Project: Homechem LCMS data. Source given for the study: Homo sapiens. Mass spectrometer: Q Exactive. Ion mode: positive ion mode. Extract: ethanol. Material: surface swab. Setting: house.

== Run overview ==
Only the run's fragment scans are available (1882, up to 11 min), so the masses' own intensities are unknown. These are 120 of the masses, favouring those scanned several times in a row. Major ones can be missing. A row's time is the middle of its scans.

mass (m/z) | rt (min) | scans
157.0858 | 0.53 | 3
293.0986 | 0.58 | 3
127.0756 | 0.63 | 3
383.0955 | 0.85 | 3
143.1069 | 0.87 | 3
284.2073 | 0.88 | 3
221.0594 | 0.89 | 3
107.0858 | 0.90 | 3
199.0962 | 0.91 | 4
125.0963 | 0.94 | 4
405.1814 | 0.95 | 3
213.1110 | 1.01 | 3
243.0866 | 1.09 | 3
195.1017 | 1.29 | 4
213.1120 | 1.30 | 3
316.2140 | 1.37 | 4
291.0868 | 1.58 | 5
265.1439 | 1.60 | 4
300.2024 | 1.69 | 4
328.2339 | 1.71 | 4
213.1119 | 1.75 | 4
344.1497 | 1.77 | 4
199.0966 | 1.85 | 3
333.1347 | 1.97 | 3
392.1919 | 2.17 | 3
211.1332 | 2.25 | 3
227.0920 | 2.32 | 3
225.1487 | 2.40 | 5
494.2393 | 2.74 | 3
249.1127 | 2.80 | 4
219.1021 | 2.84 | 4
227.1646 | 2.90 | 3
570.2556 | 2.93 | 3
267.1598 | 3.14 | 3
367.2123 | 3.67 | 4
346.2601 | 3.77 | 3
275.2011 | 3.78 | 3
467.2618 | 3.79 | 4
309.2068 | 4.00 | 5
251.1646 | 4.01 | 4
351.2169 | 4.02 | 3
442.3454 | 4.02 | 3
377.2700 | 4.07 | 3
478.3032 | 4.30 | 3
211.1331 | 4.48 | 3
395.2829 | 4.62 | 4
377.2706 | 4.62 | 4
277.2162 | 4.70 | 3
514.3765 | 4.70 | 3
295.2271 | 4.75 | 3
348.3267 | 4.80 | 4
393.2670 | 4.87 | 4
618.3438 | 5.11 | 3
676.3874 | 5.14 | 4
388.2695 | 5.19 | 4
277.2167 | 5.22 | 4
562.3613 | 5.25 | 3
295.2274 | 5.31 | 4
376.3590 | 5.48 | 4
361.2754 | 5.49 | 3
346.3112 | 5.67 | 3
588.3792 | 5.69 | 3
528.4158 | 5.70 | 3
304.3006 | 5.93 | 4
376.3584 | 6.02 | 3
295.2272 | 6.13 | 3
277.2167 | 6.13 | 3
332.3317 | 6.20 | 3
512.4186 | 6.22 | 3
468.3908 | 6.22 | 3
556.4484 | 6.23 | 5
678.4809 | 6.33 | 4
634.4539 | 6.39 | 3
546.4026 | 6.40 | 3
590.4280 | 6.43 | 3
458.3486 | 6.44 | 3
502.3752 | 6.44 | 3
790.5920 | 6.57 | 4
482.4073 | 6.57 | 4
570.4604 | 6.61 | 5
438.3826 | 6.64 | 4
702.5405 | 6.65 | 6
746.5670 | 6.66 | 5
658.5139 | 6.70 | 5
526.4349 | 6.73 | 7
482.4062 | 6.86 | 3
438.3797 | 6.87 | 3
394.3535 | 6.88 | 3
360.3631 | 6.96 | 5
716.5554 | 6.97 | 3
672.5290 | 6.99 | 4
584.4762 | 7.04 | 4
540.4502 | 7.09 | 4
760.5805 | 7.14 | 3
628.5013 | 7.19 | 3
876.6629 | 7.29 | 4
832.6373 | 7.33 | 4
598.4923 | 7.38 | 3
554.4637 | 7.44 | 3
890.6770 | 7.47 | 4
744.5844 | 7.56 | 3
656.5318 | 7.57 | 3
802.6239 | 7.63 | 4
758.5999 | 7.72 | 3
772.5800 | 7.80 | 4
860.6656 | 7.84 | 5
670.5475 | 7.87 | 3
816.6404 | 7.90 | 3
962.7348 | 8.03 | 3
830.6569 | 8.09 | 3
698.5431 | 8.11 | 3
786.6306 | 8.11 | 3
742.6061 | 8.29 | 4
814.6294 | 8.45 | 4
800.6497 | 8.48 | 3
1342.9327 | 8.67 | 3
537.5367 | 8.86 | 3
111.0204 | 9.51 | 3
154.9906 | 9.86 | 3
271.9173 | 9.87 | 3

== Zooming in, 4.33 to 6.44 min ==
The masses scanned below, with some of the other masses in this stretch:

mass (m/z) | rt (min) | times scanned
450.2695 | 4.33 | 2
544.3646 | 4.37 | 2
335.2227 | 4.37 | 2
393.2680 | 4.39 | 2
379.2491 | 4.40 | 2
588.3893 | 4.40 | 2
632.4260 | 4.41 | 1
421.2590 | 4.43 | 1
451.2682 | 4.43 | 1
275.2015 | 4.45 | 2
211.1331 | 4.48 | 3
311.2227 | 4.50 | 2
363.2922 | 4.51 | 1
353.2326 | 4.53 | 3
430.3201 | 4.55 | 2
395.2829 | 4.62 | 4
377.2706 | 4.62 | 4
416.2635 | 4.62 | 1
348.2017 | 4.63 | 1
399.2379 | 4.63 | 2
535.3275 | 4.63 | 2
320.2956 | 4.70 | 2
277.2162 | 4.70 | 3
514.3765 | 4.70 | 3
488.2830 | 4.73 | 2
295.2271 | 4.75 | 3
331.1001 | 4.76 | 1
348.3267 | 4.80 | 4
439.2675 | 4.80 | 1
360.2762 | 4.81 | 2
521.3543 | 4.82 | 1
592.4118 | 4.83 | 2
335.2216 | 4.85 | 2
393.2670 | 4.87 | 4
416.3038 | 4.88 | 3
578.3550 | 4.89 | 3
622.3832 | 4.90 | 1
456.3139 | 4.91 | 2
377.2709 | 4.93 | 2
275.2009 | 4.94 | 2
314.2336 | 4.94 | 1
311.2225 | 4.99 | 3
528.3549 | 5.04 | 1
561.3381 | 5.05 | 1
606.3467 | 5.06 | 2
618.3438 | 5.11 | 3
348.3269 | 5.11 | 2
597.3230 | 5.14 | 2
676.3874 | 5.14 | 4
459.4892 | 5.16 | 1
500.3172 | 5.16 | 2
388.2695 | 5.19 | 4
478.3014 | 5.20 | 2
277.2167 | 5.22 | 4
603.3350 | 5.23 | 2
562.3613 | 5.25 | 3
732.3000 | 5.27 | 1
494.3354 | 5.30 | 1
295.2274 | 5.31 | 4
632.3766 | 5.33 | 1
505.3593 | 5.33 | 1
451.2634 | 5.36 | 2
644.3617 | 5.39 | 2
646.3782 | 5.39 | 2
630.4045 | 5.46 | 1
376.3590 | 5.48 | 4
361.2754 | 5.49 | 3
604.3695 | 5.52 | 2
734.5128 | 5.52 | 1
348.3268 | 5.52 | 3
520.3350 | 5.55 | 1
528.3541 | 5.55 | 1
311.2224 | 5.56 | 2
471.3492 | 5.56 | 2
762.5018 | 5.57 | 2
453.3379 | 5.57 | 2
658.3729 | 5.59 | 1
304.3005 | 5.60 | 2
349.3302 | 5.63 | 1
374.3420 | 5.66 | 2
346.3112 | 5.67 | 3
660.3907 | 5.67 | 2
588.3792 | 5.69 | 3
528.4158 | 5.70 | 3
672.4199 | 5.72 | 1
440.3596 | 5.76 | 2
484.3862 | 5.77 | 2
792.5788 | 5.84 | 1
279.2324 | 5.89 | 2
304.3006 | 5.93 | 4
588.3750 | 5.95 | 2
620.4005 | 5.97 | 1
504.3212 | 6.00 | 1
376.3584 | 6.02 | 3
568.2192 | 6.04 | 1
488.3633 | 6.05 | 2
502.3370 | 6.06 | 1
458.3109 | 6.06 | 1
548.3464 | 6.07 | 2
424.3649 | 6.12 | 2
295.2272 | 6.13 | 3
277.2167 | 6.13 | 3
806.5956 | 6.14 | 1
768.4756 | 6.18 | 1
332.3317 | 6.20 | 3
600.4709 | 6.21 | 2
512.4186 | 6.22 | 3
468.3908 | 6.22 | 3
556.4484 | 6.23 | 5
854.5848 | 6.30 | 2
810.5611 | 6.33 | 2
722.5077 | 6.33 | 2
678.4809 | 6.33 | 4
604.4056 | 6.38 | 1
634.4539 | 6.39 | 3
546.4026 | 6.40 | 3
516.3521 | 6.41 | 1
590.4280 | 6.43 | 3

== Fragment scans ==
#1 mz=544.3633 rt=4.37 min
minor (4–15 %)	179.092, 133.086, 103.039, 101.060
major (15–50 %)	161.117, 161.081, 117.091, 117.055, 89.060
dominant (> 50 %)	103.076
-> By mass alone: 161.117 C8H17O3+, 133.086 C6H13O3+, 117.091 C6H13O2+, 117.055 C5H9O3+, 103.076 C5H11O2+, 103.039 C4H7O3+, 101.060 C5H9O2+, 89.060 C4H9O2+. Often a marker: 89.060 (polyethylene glycol unit); isomers are possible.

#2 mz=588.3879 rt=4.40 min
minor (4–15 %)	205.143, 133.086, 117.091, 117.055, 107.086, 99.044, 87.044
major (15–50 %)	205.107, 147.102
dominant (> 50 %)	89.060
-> Tentative formulas, best first: C34H54NO7+, score 0.21. By mass alone: 147.102 C7H15O3+, 133.086 C6H13O3+, 117.091 C6H13O2+, 117.055 C5H9O3+, 107.086 C8H11+, 89.060 C4H9O2+, 87.044 C4H7O2+. Often a marker: 89.060 (polyethylene glycol unit); isomers are possible.

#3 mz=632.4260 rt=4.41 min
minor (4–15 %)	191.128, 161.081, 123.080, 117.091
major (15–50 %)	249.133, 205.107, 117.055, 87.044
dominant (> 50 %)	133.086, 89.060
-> Tentative composition C29H62NO13+. (p = 0.63).
Fragment ions:
m/z 87.044 C4H7O2+
m/z 89.060 C4H9O2+
m/z 117.055 C5H9O3+
m/z 117.091 C6H13O2+
m/z 123.080 C8H11O+
m/z 133.086 C6H13O3+
m/z 161.081 C7H13O4+
m/z 191.128 C9H19O4+
m/z 205.107 C9H17O5+
m/z 249.133 C11H21O6+

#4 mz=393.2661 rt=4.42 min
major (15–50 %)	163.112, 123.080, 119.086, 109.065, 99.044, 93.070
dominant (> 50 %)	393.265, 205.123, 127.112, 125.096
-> Tentative composition C23H37O5+. (p = 0.78).
Fragment ions:
m/z 93.070 C7H9+
m/z 99.044 C5H7O2+
m/z 109.065 C7H9O+
m/z 119.086 C9H11+
m/z 123.080 C8H11O+
m/z 125.096 C8H13O+
m/z 127.112 C8H15O+
m/z 163.112 C11H15O+
m/z 205.123 C13H17O2+
m/z 393.265 C23H37O5+ precursor

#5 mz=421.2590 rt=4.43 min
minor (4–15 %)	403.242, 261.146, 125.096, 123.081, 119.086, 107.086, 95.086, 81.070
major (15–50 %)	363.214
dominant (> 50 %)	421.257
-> Ion formula C24H37O6+; adduct and structure open. This ion alone may not settle the call. (p = 0.91).
Fragment ions:
m/z 81.070 C6H9+
m/z 95.086 C7H11+
m/z 107.086 C8H11+
m/z 119.086 C9H11+
m/z 123.081 C8H11O+
m/z 125.096 C8H13O+
m/z 421.257 C24H37O6+ precursor

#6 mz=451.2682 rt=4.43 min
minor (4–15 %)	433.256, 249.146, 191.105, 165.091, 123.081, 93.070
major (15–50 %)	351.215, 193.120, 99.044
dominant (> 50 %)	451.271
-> Tentative formulas, best first: C23H40NaO7+, score 0.42. By mass alone: 123.081 C8H11O+, 99.044 C5H7O2+, 93.070 C7H9+.

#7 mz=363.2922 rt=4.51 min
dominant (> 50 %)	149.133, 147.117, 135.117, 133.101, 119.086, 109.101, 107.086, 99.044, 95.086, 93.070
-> Tentative composition C23H39O3+. (p = 0.77).
Fragment ions:
m/z 93.070 C7H9+
m/z 95.086 C7H11+
m/z 99.044 C5H7O2+
m/z 107.086 C8H11+
m/z 109.101 C8H13+
m/z 119.086 C9H11+
m/z 133.101 C10H13+
m/z 135.117 C10H15+
m/z 147.117 C11H15+
m/z 149.133 C11H17+

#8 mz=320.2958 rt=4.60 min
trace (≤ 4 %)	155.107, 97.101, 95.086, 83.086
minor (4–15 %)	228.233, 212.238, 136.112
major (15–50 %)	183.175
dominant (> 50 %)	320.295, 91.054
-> C21H38NO+; most likely C21H38NO as [M]+. No structure assigned. (p = 0.71). Likely class: Benzene and substituted derivatives.
Fragment ions:
m/z 83.086 C6H11+
m/z 91.054 C7H7+
m/z 95.086 C7H11+
m/z 97.101 C7H13+
m/z 136.112 C9H14N+
m/z 183.175 C12H23O+
m/z 212.238 C14H30N+
m/z 228.233 C14H30NO+ (C7H8 lost)
m/z 320.295 C21H38NO+ precursor

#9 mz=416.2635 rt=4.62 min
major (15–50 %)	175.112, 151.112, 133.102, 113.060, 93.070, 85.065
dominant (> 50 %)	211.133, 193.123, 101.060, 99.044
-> Tentative composition C21H38NO7+. (p = 0.63).
Fragment ions:
m/z 85.065 C5H9O+
m/z 93.070 C7H9+
m/z 99.044 C5H7O2+
m/z 101.060 C5H9O2+
m/z 113.060 C6H9O2+
m/z 133.102 C10H13+
m/z 151.112 C10H15O+
m/z 175.112 C12H15O+
m/z 193.123 C12H17O2+
m/z 211.133 C12H19O3+

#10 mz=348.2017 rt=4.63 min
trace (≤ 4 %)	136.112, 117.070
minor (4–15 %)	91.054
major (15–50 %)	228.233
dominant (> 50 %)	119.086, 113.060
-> Tentative composition C16H30NO7+. (p = 0.79).
Fragment ions:
m/z 91.054 C7H7+
m/z 113.060 C6H9O2+
m/z 119.086 C9H11+

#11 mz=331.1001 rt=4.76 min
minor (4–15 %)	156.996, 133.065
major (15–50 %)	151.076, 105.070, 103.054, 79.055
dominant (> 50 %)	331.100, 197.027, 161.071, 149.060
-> Likely 4,4'-Sulfonylbis[2-(prop-2-en-1-yl)phenol], C=CCc1cc(S(=O)(=O)c2ccc(O)c(CC=C)c2)ccc1O (C18H18O4S, [M+H]+). (p = 0.79). Likely class: Benzene and substituted derivatives.
Fragment ions:
m/z 79.055 C6H7+
m/z 103.054 C8H7+
m/z 105.070 C8H9+
m/z 133.065 C9H9O+ (piece *c1ccc(O)c(CC=C)c1)
m/z 149.060 C9H9O2+
m/z 151.076 C9H11O2+
m/z 156.996 C6H5O3S+
m/z 197.027 C9H9O3S+ (piece *S(=O)(=O)c1ccc(O)c(CC=C)c1)
m/z 331.100 C18H19O4S+ precursor
Chance of each structure for C18H18O4S [M+H]+:
4,4'-Sulfonylbis[2-(prop-2-en-1-yl)phenol], C=CCc1cc(S(=O)(=O)c2ccc(O)c(CC=C)c2)ccc1O 0.79
1-prop-2-enoxy-4-(4-prop-2-enoxyphenyl)sulfonylbenzene, C=CCOc1ccc(S(=O)(=O)c2ccc(OCC=C)cc2)cc1 0.12
something else 0.09

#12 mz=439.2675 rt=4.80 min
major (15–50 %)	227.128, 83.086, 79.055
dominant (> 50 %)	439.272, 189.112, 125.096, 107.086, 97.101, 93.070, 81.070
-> Tentative composition C24H39O7+. (p = 0.74).
Fragment ions:
m/z 79.055 C6H7+
m/z 81.070 C6H9+
m/z 83.086 C6H11+
m/z 93.070 C7H9+
m/z 97.101 C7H13+
m/z 107.086 C8H11+
m/z 125.096 C8H13O+
m/z 189.112 C9H17O4+
m/z 227.128 C12H19O4+
m/z 439.272 C24H39O7+ precursor

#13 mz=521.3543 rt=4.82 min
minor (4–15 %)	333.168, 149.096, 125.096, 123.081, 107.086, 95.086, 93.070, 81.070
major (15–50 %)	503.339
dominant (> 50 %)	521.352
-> By mass alone: 125.096 C8H13O+, 123.081 C8H11O+, 107.086 C8H11+, 95.086 C7H11+, 93.070 C7H9+, 81.070 C6H9+.

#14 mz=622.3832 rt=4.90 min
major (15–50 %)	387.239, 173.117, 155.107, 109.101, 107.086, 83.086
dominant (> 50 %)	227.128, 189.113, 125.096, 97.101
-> C30H56NO12+; most likely C30H52O12 as [M+NH4]+. No structure assigned. (p = 0.80).
Fragment ions:
m/z 83.086 C6H11+
m/z 97.101 C7H13+
m/z 107.086 C8H11+
m/z 109.101 C8H13+
m/z 125.096 C8H13O+
m/z 155.107 C9H15O2+
m/z 173.117 C9H17O3+
m/z 189.113 C9H17O4+
m/z 227.128 C12H19O4+
m/z 387.239 C20H35O7+

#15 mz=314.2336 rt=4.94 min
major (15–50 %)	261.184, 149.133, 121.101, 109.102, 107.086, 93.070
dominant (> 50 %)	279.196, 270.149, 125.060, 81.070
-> Tentative composition C17H32NO4+. (p = 0.64).
Fragment ions:
m/z 81.070 C6H9+
m/z 93.070 C7H9+
m/z 107.086 C8H11+
m/z 109.102 C8H13+
m/z 121.101 C9H13+
m/z 125.060 C7H9O2+
m/z 149.133 C11H17+
m/z 261.184 C17H25O2+ (2 H2O + NH3 lost)
m/z 279.196 C17H27O3+ (H2O + NH3 lost)

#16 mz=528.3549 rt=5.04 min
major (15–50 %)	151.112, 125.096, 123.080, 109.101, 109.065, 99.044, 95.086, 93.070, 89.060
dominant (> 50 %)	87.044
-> C28H50NO8+; most likely C28H46O8 as [M+NH4]+. No structure assigned. (p = 0.76).
Fragment ions:
m/z 87.044 C4H7O2+
m/z 93.070 C7H9+
m/z 95.086 C7H11+
m/z 99.044 C5H7O2+
m/z 109.065 C7H9O+
m/z 109.101 C8H13+
m/z 123.080 C8H11O+
m/z 125.096 C8H13O+
m/z 151.112 C10H15O+

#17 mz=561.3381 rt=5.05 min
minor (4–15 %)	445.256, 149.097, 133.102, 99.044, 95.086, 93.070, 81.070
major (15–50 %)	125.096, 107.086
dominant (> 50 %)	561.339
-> Tentative formulas, best first: C31H49N2O5S+, score 0.09. By mass alone: 149.097 C10H13O+, 133.102 C10H13+, 125.096 C8H13O+, 107.086 C8H11+, 99.044 C5H7O2+, 95.086 C7H11+, 93.070 C7H9+, 81.070 C6H9+.

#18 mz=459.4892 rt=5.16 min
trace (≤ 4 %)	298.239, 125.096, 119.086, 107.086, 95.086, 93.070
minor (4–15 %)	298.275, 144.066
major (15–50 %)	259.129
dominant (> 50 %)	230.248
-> Tentative composition C28H63N2O2+. A better scan would help confirm this. (p = 0.74).
Fragment ions:
m/z 230.248 C14H32NO+

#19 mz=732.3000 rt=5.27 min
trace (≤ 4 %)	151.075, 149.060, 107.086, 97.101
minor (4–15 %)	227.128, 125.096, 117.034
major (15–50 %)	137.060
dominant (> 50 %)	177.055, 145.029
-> Tentatively COc1cc(C=CC(=O)OCC(Cc2ccc(O)c(OC)c2)C(COC(=O)C=Cc2ccc(O)c(OC)c2)Cc2ccc(O)c(OC)c2)ccc1O (C40H42O12, [M+NH4]+). (p = 0.62). Likely class: Dibenzylbutane lignans.
Fragment ions:
m/z 117.034 C8H5O+
m/z 125.096 C8H13O+
m/z 137.060 C8H9O2+
m/z 145.029 C9H5O2+
m/z 177.055 C10H9O3+
m/z 227.128 C12H19O4+
Chance of each structure for C40H42O12 [M+NH4]+:
COc1cc(C=CC(=O)OCC(Cc2ccc(O)c(OC)c2)C(COC(=O)C=Cc2ccc(O)c(OC)c2)Cc2ccc(O)c(OC)c2)ccc1O 0.62
COc1ccc(C=CC(=O)OCC(Cc2ccc(O)c(OC)c2)C(COC(=O)C=Cc2ccc(O)c(OC)c2)Cc2ccc(O)c(OC)c2)cc1O 0.07
something else 0.31

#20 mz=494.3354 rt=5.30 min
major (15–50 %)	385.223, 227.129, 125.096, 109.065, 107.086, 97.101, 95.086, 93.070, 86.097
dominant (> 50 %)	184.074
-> By mass alone: 125.096 C8H13O+, 109.065 C7H9O+, 107.086 C8H11+, 97.101 C7H13+, 95.086 C7H11+, 93.070 C7H9+, 86.097 C5H12N+.

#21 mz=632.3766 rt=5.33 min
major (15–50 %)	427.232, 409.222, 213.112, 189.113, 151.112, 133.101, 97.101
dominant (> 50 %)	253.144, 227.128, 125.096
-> Tentative formulas, best first: C33H55NNaO9+, score 0.15. By mass alone: 151.112 C10H15O+, 133.101 C10H13+, 125.096 C8H13O+, 97.101 C7H13+.

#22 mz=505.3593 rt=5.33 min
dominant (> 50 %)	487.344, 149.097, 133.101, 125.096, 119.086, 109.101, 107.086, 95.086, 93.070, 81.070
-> By mass alone: 149.097 C10H13O+, 133.101 C10H13+, 125.096 C8H13O+, 119.086 C9H11+, 109.101 C8H13+, 107.086 C8H11+, 95.086 C7H11+, 93.070 C7H9+, 81.070 C6H9+.

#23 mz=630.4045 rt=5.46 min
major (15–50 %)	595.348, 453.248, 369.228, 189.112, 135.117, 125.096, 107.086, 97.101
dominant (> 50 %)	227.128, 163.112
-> Tentative formulas, best first: C33H60NO8S+, score 0.11. By mass alone: 163.112 C11H15O+, 135.117 C10H15+, 125.096 C8H13O+, 107.086 C8H11+, 97.101 C7H13+.

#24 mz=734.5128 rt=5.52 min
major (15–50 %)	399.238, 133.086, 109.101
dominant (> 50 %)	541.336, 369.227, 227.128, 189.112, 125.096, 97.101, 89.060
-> By mass alone: 133.086 C6H13O3+, 125.096 C8H13O+, 109.101 C8H13+, 97.101 C7H13+, 89.060 C4H9O2+. Often a marker: 133.086 (polyethylene glycol unit), 89.060 (polyethylene glycol unit); isomers are possible.

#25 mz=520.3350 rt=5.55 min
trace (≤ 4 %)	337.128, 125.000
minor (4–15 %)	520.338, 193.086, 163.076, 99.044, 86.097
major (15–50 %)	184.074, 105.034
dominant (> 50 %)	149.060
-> By mass alone: 99.044 C5H7O2+, 86.097 C5H12N+.

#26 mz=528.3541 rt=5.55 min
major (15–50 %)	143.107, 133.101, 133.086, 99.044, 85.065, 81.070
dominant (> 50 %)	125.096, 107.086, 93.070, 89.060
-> C28H50NO8+; most likely C28H46O8 as [M+NH4]+. No structure assigned. (p = 0.77).
Fragment ions:
m/z 81.070 C6H9+
m/z 85.065 C5H9O+
m/z 93.070 C7H9+
m/z 99.044 C5H7O2+
m/z 107.086 C8H11+
m/z 125.096 C8H13O+
m/z 133.101 C10H13+
m/z 143.107 C8H15O2+

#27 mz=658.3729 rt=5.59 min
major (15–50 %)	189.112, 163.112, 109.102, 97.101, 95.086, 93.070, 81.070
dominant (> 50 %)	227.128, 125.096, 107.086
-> By mass alone: 163.112 C11H15O+, 125.096 C8H13O+, 109.102 C8H13+, 107.086 C8H11+, 97.101 C7H13+, 95.086 C7H11+, 93.070 C7H9+, 81.070 C6H9+.

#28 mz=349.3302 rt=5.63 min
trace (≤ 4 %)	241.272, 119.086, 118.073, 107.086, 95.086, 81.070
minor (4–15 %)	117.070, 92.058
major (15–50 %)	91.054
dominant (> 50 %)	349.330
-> Ion formula C23H42NO+; adduct and structure open. (p = 0.91) Likely class: Benzene and substituted derivatives. What was isolated is the M+1 isotope of that ion.

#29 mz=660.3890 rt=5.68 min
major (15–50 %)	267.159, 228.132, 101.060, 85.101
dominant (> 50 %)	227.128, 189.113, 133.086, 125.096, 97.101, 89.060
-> By mass alone: 133.086 C6H13O3+, 125.096 C8H13O+, 101.060 C5H9O2+, 97.101 C7H13+, 89.060 C4H9O2+, 85.101 C6H13+. Often a marker: 133.086 (polyethylene glycol unit), 89.060 (polyethylene glycol unit); isomers are possible.

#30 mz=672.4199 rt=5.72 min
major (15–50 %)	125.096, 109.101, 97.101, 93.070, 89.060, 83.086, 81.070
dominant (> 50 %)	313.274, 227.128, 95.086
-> Tentative composition C31H62NO14+.
Fragment ions:
m/z 81.070 C6H9+
m/z 83.086 C6H11+
m/z 89.060 C4H9O2+
m/z 93.070 C7H9+
m/z 95.086 C7H11+
m/z 97.101 C7H13+
m/z 109.101 C8H13+
m/z 125.096 C8H13O+
m/z 227.128 C12H19O4+
m/z 313.274 C19H37O3+

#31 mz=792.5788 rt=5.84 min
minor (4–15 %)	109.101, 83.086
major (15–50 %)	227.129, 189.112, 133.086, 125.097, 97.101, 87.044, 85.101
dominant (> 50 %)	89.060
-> By mass alone: 133.086 C6H13O3+, 125.097 C8H13O+, 109.101 C8H13+, 97.101 C7H13+, 89.060 C4H9O2+, 87.044 C4H7O2+, 85.101 C6H13+, 83.086 C6H11+. Often a marker: 133.086 (polyethylene glycol unit), 89.060 (polyethylene glycol unit); isomers are possible.

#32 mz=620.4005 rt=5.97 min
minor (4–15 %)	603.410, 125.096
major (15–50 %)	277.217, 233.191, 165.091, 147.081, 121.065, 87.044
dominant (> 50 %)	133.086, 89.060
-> C31H58NO11+; most likely C31H54O11 as [M+NH4]+. No structure assigned. A better scan would help confirm this. (p = 0.85).
Fragment ions:
m/z 87.044 C4H7O2+
m/z 89.060 C4H9O2+
m/z 121.065 C8H9O+
m/z 125.096 C8H13O+
m/z 133.086 C6H13O3+
m/z 147.081 C10H11O+
m/z 165.091 C10H13O2+
m/z 233.191 C16H25O+
m/z 277.217 C18H29O2+

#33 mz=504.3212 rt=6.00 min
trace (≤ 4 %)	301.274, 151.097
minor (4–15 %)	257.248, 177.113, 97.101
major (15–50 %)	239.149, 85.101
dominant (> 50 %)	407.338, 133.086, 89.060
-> Likely C12-alkyl-5-ethoxy-sulfate, CCCCCCCCCCCCOCCOCCOCCOCCOCCOS(=O)(=O)O or a close isomer (C22H46O9S, [M+NH4]+). (p = 0.74). Likely class: Organic sulfuric acids and derivatives.
Fragment ions:
m/z 85.101 C6H13+
m/z 89.060 C4H9O2+
m/z 97.101 C7H13+
m/z 133.086 C6H13O3+
m/z 177.113 C8H17O4+
m/z 239.149 C10H23O6+
m/z 257.248 C16H33O2+
m/z 407.338 C22H47O6+ (H3NO3S lost)

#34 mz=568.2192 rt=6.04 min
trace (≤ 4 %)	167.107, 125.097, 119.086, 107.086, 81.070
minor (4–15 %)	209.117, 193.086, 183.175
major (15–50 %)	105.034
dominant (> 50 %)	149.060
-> C30H34NO10+; most likely C30H30O10 as [M+NH4]+. No structure assigned. (p = 0.78).
Fragment ions:
m/z 105.034 C7H5O+
m/z 149.060 C9H9O2+
m/z 183.175 C12H23O+
m/z 193.086 C11H13O3+
m/z 209.117 C12H17O3+
Chance of each structure for C30H30O10 [M+NH4]+:
O=C(OCCOCCOC(=O)c1ccccc1C(=O)OCCOCCOC(=O)c1ccccc1)c1ccccc1 (in silico) 0.15
something else 0.85

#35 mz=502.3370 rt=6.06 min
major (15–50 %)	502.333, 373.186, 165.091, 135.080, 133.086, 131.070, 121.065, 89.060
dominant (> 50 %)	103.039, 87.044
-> Tentatively CC(C)(C)CC(C)(C)c1ccc(OCCOCCOCCOCCOCCOCC(=O)O)cc1 (C26H44O8, [M+NH4]+). (p = 0.58).
Fragment ions:
m/z 87.044 C4H7O2+
m/z 89.060 C4H9O2+
m/z 103.039 C4H7O3+
m/z 121.065 C8H9O+
m/z 131.070 C6H11O3+
m/z 133.086 C6H13O3+
m/z 135.080 C9H11O+
m/z 165.091 C10H13O2+
m/z 373.186 C18H29O8+
m/z 502.333 C26H48NO8+ precursor
Chance of each structure for C26H44O8 [M+NH4]+:
CC(C)(C)CC(C)(C)c1ccc(OCCOCCOCCOCCOCCOCC(=O)O)cc1 0.58
CCCCCCCCc1ccc(OCCOCCOCCOCCOCCOCC(=O)O)cc1 0.12
CCCCCC(C)(C)c1ccc(OCCOCCOCCOCCOCCOCC(=O)O)cc1 0.03
something else 0.27

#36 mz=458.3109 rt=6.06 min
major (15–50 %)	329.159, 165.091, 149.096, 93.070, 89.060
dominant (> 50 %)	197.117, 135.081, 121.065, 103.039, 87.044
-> C24H44NO7+; most likely C24H40O7 as [M+NH4]+. No structure assigned. (p = 0.82).
Fragment ions:
m/z 87.044 C4H7O2+
m/z 93.070 C7H9+
m/z 103.039 C4H7O3+
m/z 121.065 C8H9O+
m/z 135.081 C9H11O+
m/z 149.096 C10H13O+
m/z 165.091 C10H13O2+
m/z 197.117 C11H17O3+
m/z 329.159 C16H25O7+
Chance of each structure for C24H40O7 [M+NH4]+:
CC(C)(C)CC(C)(C)c1ccc(OCCOCCOCCOCCOCC(=O)O)cc1 (in silico) 0.12
CCCCCC(C)(C)c1ccc(OCCOCCOCCOCCOCC(=O)O)cc1 0.10
something else 0.78

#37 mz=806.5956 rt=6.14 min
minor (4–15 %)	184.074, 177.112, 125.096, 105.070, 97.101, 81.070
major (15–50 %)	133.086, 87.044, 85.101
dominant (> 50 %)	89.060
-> By mass alone: 133.086 C6H13O3+, 125.096 C8H13O+, 105.070 C8H9+, 97.101 C7H13+, 89.060 C4H9O2+, 87.044 C4H7O2+, 85.101 C6H13+, 81.070 C6H9+. Often a marker: 133.086 (polyethylene glycol unit), 89.060 (polyethylene glycol unit); isomers are possible.

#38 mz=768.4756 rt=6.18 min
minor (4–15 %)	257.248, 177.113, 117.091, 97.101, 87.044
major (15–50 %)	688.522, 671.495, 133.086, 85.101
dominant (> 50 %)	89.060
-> C34H74NO15S+; most likely C34H70O15S as [M+NH4]+. No structure assigned. (p = 0.78).
Fragment ions:
m/z 85.101 C6H13+
m/z 87.044 C4H7O2+
m/z 89.060 C4H9O2+
m/z 97.101 C7H13+
m/z 117.091 C6H13O2+
m/z 133.086 C6H13O3+
m/z 177.113 C8H17O4+
m/z 257.248 C16H33O2+
m/z 671.495 C34H71O12+ (H3NO3S lost)
Chance of each structure for C34H70O15S [M+NH4]+:
CCCCCCCCCCCCOCCOCCOCCOCCOCCOCCOCCOCCOCCOCCOCCOS(=O)(=O)O 0.47
something else 0.53

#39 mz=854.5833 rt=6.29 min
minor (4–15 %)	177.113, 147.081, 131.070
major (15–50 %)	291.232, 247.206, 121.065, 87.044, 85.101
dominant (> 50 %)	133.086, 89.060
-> Tentatively CCCCCCCCCc1ccc(OCCOCCOCCOCCOCCOCCOCCOCCOCCOCCOCCOCCOCCOCCO)cc1 (C43H80O15, [M+NH4]+). (p = 0.51).
Fragment ions:
m/z 85.101 C6H13+
m/z 87.044 C4H7O2+
m/z 89.060 C4H9O2+
m/z 121.065 C8H9O+
m/z 131.070 C6H11O3+
m/z 133.086 C6H13O3+
m/z 147.081 C10H11O+
m/z 177.113 C8H17O4+
m/z 247.206 C17H27O+
m/z 291.232 C19H31O2+
Chance of each structure for C43H80O15 [M+NH4]+:
CCCCCCCCCc1ccc(OCCOCCOCCOCCOCCOCCOCCOCCOCCOCCOCCOCCOCCOCCO)cc1 0.51
CCCCCCC(C)(C)c1ccc(OCCOCCOCCOCCOCCOCCOCCOCCOCCOCCOCCOCCOCCOCCO)cc1 0.05
something else 0.44

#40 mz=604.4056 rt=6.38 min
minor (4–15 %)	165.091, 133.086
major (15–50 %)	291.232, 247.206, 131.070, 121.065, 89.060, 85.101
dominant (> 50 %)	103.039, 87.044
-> Tentatively CCCCCCCCCc1ccc(OCCOCCOCCOCCOCCOCCOCCOCC(=O)O)cc1 or a related isomer (C31H54O10, [M+NH4]+). (p = 0.53). Likely class: Phenol ethers.
Fragment ions:
m/z 85.101 C6H13+
m/z 87.044 C4H7O2+
m/z 89.060 C4H9O2+
m/z 103.039 C4H7O3+
m/z 121.065 C8H9O+
m/z 131.070 C6H11O3+
m/z 133.086 C6H13O3+
m/z 165.091 C10H13O2+
m/z 247.206 C17H27O+
m/z 291.232 C19H31O2+
Chance of each structure for C31H54O10 [M+NH4]+:
CCCCCCCCCc1ccc(OCCOCCOCCOCCOCCOCCOCCOCC(=O)O)cc1 0.39
CCC(C)CCC(CC)c1ccc(OCCOCCOCCOCCOCCOCCOCCOCC(=O)O)cc1 0.05
CCCCCCC(C)(C)c1ccc(OCCOCCOCCOCCOCCOCCOCCOCC(=O)O)cc1 (in silico) 0.03
something else 0.53

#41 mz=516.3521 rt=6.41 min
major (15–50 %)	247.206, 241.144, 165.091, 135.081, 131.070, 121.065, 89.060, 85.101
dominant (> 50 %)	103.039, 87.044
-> Tentatively CCCCCCCCCc1ccc(OCCOCCOCCOCCOCCOCC(=O)O)cc1 or a related isomer (C27H46O8, [M+NH4]+). (p = 0.52).
Fragment ions:
m/z 85.101 C6H13+
m/z 87.044 C4H7O2+
m/z 103.039 C4H7O3+
m/z 121.065 C8H9O+
m/z 131.070 C6H11O3+
m/z 135.081 C9H11O+
m/z 165.091 C10H13O2+
m/z 241.144 C13H21O4+
m/z 247.206 C17H27O+
Chance of each structure for C27H46O8 [M+NH4]+:
CCCCCCCCCc1ccc(OCCOCCOCCOCCOCCOCC(=O)O)cc1 0.42
CCC(C)CCC(CC)c1ccc(OCCOCCOCCOCCOCCOCC(=O)O)cc1 0.08
something else 0.50

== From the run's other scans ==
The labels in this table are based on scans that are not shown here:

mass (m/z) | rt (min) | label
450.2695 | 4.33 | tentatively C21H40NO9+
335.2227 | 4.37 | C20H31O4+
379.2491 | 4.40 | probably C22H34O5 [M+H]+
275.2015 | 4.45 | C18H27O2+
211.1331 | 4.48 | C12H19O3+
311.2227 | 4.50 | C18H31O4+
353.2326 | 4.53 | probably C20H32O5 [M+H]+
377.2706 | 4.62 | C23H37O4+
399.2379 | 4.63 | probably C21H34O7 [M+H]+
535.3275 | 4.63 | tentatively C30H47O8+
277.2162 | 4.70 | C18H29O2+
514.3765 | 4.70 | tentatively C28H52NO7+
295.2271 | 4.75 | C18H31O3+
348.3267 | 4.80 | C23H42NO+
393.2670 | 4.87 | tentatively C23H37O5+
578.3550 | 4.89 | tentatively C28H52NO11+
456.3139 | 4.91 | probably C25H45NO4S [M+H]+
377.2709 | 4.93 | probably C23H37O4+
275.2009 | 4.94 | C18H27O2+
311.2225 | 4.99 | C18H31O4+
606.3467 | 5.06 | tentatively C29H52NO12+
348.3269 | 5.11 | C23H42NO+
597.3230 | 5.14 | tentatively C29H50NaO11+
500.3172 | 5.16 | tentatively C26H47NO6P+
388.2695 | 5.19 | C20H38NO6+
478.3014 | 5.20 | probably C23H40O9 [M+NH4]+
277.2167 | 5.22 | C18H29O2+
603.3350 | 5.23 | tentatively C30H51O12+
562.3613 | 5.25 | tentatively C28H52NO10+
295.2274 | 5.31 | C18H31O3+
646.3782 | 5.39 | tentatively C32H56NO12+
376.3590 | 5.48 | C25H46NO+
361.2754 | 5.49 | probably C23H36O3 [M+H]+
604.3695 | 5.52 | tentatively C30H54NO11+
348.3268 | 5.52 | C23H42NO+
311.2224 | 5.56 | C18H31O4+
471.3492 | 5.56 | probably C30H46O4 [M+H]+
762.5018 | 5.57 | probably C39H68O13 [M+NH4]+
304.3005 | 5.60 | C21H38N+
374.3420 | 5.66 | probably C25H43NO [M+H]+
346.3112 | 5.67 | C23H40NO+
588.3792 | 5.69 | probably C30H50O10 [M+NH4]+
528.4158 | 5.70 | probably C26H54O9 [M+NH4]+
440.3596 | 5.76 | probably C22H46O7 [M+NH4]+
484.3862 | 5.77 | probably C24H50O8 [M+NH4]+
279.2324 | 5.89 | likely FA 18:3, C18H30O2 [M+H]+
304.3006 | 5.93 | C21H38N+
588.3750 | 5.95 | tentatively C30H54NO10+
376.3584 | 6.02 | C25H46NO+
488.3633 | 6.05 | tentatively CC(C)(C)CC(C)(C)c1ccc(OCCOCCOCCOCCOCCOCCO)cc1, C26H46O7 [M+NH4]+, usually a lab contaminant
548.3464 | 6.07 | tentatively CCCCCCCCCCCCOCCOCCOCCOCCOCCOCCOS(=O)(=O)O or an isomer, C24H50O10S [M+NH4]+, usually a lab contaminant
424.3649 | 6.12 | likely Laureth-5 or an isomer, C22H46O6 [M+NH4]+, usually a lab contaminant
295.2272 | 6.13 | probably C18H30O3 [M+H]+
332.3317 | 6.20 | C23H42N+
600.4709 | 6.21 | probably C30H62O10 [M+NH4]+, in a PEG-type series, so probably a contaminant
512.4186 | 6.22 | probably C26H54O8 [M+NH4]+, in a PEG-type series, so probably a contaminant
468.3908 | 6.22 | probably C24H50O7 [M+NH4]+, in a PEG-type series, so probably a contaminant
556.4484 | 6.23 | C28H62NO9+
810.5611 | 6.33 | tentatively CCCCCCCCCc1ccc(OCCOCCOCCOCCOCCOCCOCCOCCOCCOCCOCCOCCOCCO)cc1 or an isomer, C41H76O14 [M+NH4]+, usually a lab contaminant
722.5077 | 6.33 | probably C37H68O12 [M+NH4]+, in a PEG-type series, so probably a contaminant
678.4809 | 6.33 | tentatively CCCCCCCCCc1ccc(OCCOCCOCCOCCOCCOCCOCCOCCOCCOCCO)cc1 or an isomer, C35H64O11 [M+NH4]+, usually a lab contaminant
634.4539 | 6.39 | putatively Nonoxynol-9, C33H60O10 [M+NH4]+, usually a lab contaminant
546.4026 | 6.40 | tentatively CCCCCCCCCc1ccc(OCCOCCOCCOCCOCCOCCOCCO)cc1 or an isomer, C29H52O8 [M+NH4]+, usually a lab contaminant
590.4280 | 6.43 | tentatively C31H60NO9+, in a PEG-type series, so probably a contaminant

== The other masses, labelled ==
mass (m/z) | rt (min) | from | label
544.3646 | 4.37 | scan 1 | unknown
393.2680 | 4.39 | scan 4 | tentatively C23H37O5+
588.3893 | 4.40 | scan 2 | unknown
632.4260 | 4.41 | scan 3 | tentatively C29H62NO13+
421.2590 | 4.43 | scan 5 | probably C24H37O6+
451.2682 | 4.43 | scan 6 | unknown
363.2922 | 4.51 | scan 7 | tentatively C23H39O3+
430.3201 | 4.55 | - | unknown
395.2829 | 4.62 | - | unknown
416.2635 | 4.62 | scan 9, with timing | probably [M+NH4]+ of the molecule that gives 399.2379 (C21H34O7)
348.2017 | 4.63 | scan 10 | tentatively C16H30NO7+
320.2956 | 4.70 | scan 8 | probably C21H38NO [M]+
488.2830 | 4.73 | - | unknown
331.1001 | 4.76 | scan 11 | likely 4,4'-Sulfonylbis[2-(prop-2-en-1-yl)phenol], C18H18O4S [M+H]+, usually a lab contaminant
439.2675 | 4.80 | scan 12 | tentatively C24H39O7+
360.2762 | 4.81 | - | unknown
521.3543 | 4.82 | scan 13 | unknown
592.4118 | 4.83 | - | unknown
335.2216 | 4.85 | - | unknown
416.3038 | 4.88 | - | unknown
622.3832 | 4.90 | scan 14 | probably C30H52O12 [M+NH4]+
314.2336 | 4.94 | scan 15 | tentatively C17H32NO4+
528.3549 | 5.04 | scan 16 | probably C28H46O8 [M+NH4]+
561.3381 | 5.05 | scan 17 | unknown
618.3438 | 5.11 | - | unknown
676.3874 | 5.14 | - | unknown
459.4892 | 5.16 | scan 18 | tentatively C28H63N2O2+
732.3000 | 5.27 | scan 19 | tentatively COc1cc(C=CC(=O)OCC(Cc2ccc(O)c(OC)c2)C(COC(=O)C=Cc2ccc(O)c(OC)c2)Cc2ccc(O)c(OC)c2)ccc1O, C40H42O12 [M+NH4]+
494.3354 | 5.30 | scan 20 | unknown
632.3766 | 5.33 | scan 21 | unknown
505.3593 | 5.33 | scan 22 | unknown
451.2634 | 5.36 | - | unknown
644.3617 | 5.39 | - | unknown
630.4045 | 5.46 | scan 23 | unknown
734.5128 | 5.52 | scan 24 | unknown
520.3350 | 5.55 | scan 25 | unknown
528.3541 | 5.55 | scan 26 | probably C28H46O8 [M+NH4]+
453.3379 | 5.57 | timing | probably [M+H-H2O]+ of the molecule that gives 471.3492 (C30H46O4)
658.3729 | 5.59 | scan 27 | unknown
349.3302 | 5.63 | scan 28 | perhaps an isotope peak of C23H42NO+
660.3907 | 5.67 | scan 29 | unknown
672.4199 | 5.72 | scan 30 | tentatively C31H62NO14+
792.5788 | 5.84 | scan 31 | unknown
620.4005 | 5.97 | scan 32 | probably C31H54O11 [M+NH4]+
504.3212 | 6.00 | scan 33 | likely C12-alkyl-5-ethoxy-sulfate or an isomer, C22H46O9S [M+NH4]+, usually a lab contaminant
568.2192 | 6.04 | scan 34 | probably C30H30O10 [M+NH4]+
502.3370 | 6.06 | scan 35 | tentatively CC(C)(C)CC(C)(C)c1ccc(OCCOCCOCCOCCOCCOCC(=O)O)cc1, C26H44O8 [M+NH4]+, usually a lab contaminant
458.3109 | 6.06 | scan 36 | probably C24H40O7 [M+NH4]+
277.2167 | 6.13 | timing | probably [M+H-H2O]+ of the molecule that gives 295.2272 (C18H30O3)
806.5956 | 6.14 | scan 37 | unknown
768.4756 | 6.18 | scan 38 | probably C34H70O15S [M+NH4]+
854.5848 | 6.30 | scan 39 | tentatively CCCCCCCCCc1ccc(OCCOCCOCCOCCOCCOCCOCCOCCOCCOCCOCCOCCOCCOCCO)cc1, C43H80O15 [M+NH4]+, usually a lab contaminant
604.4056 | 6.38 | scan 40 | tentatively CCCCCCCCCc1ccc(OCCOCCOCCOCCOCCOCCOCCOCC(=O)O)cc1 or an isomer, C31H54O10 [M+NH4]+, usually a lab contaminant
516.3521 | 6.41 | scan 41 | tentatively CCCCCCCCCc1ccc(OCCOCCOCCOCCOCCOCC(=O)O)cc1 or an isomer, C27H46O8 [M+NH4]+, usually a lab contaminant

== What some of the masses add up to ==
- At 4.63 min, 2 masses probably come from one molecule, C21H34O7: 399.2379 [M+H]+ and 416.2635 [M+NH4]+.
- At 5.56 min, 2 masses probably come from one molecule, C30H46O4: 471.3492 [M+H]+ and 453.3379 [M+H-H2O]+.
- At 6.13 min, 2 masses probably come from one molecule, C18H30O3: 295.2272 [M+H]+ and 277.2167 [M+H-H2O]+.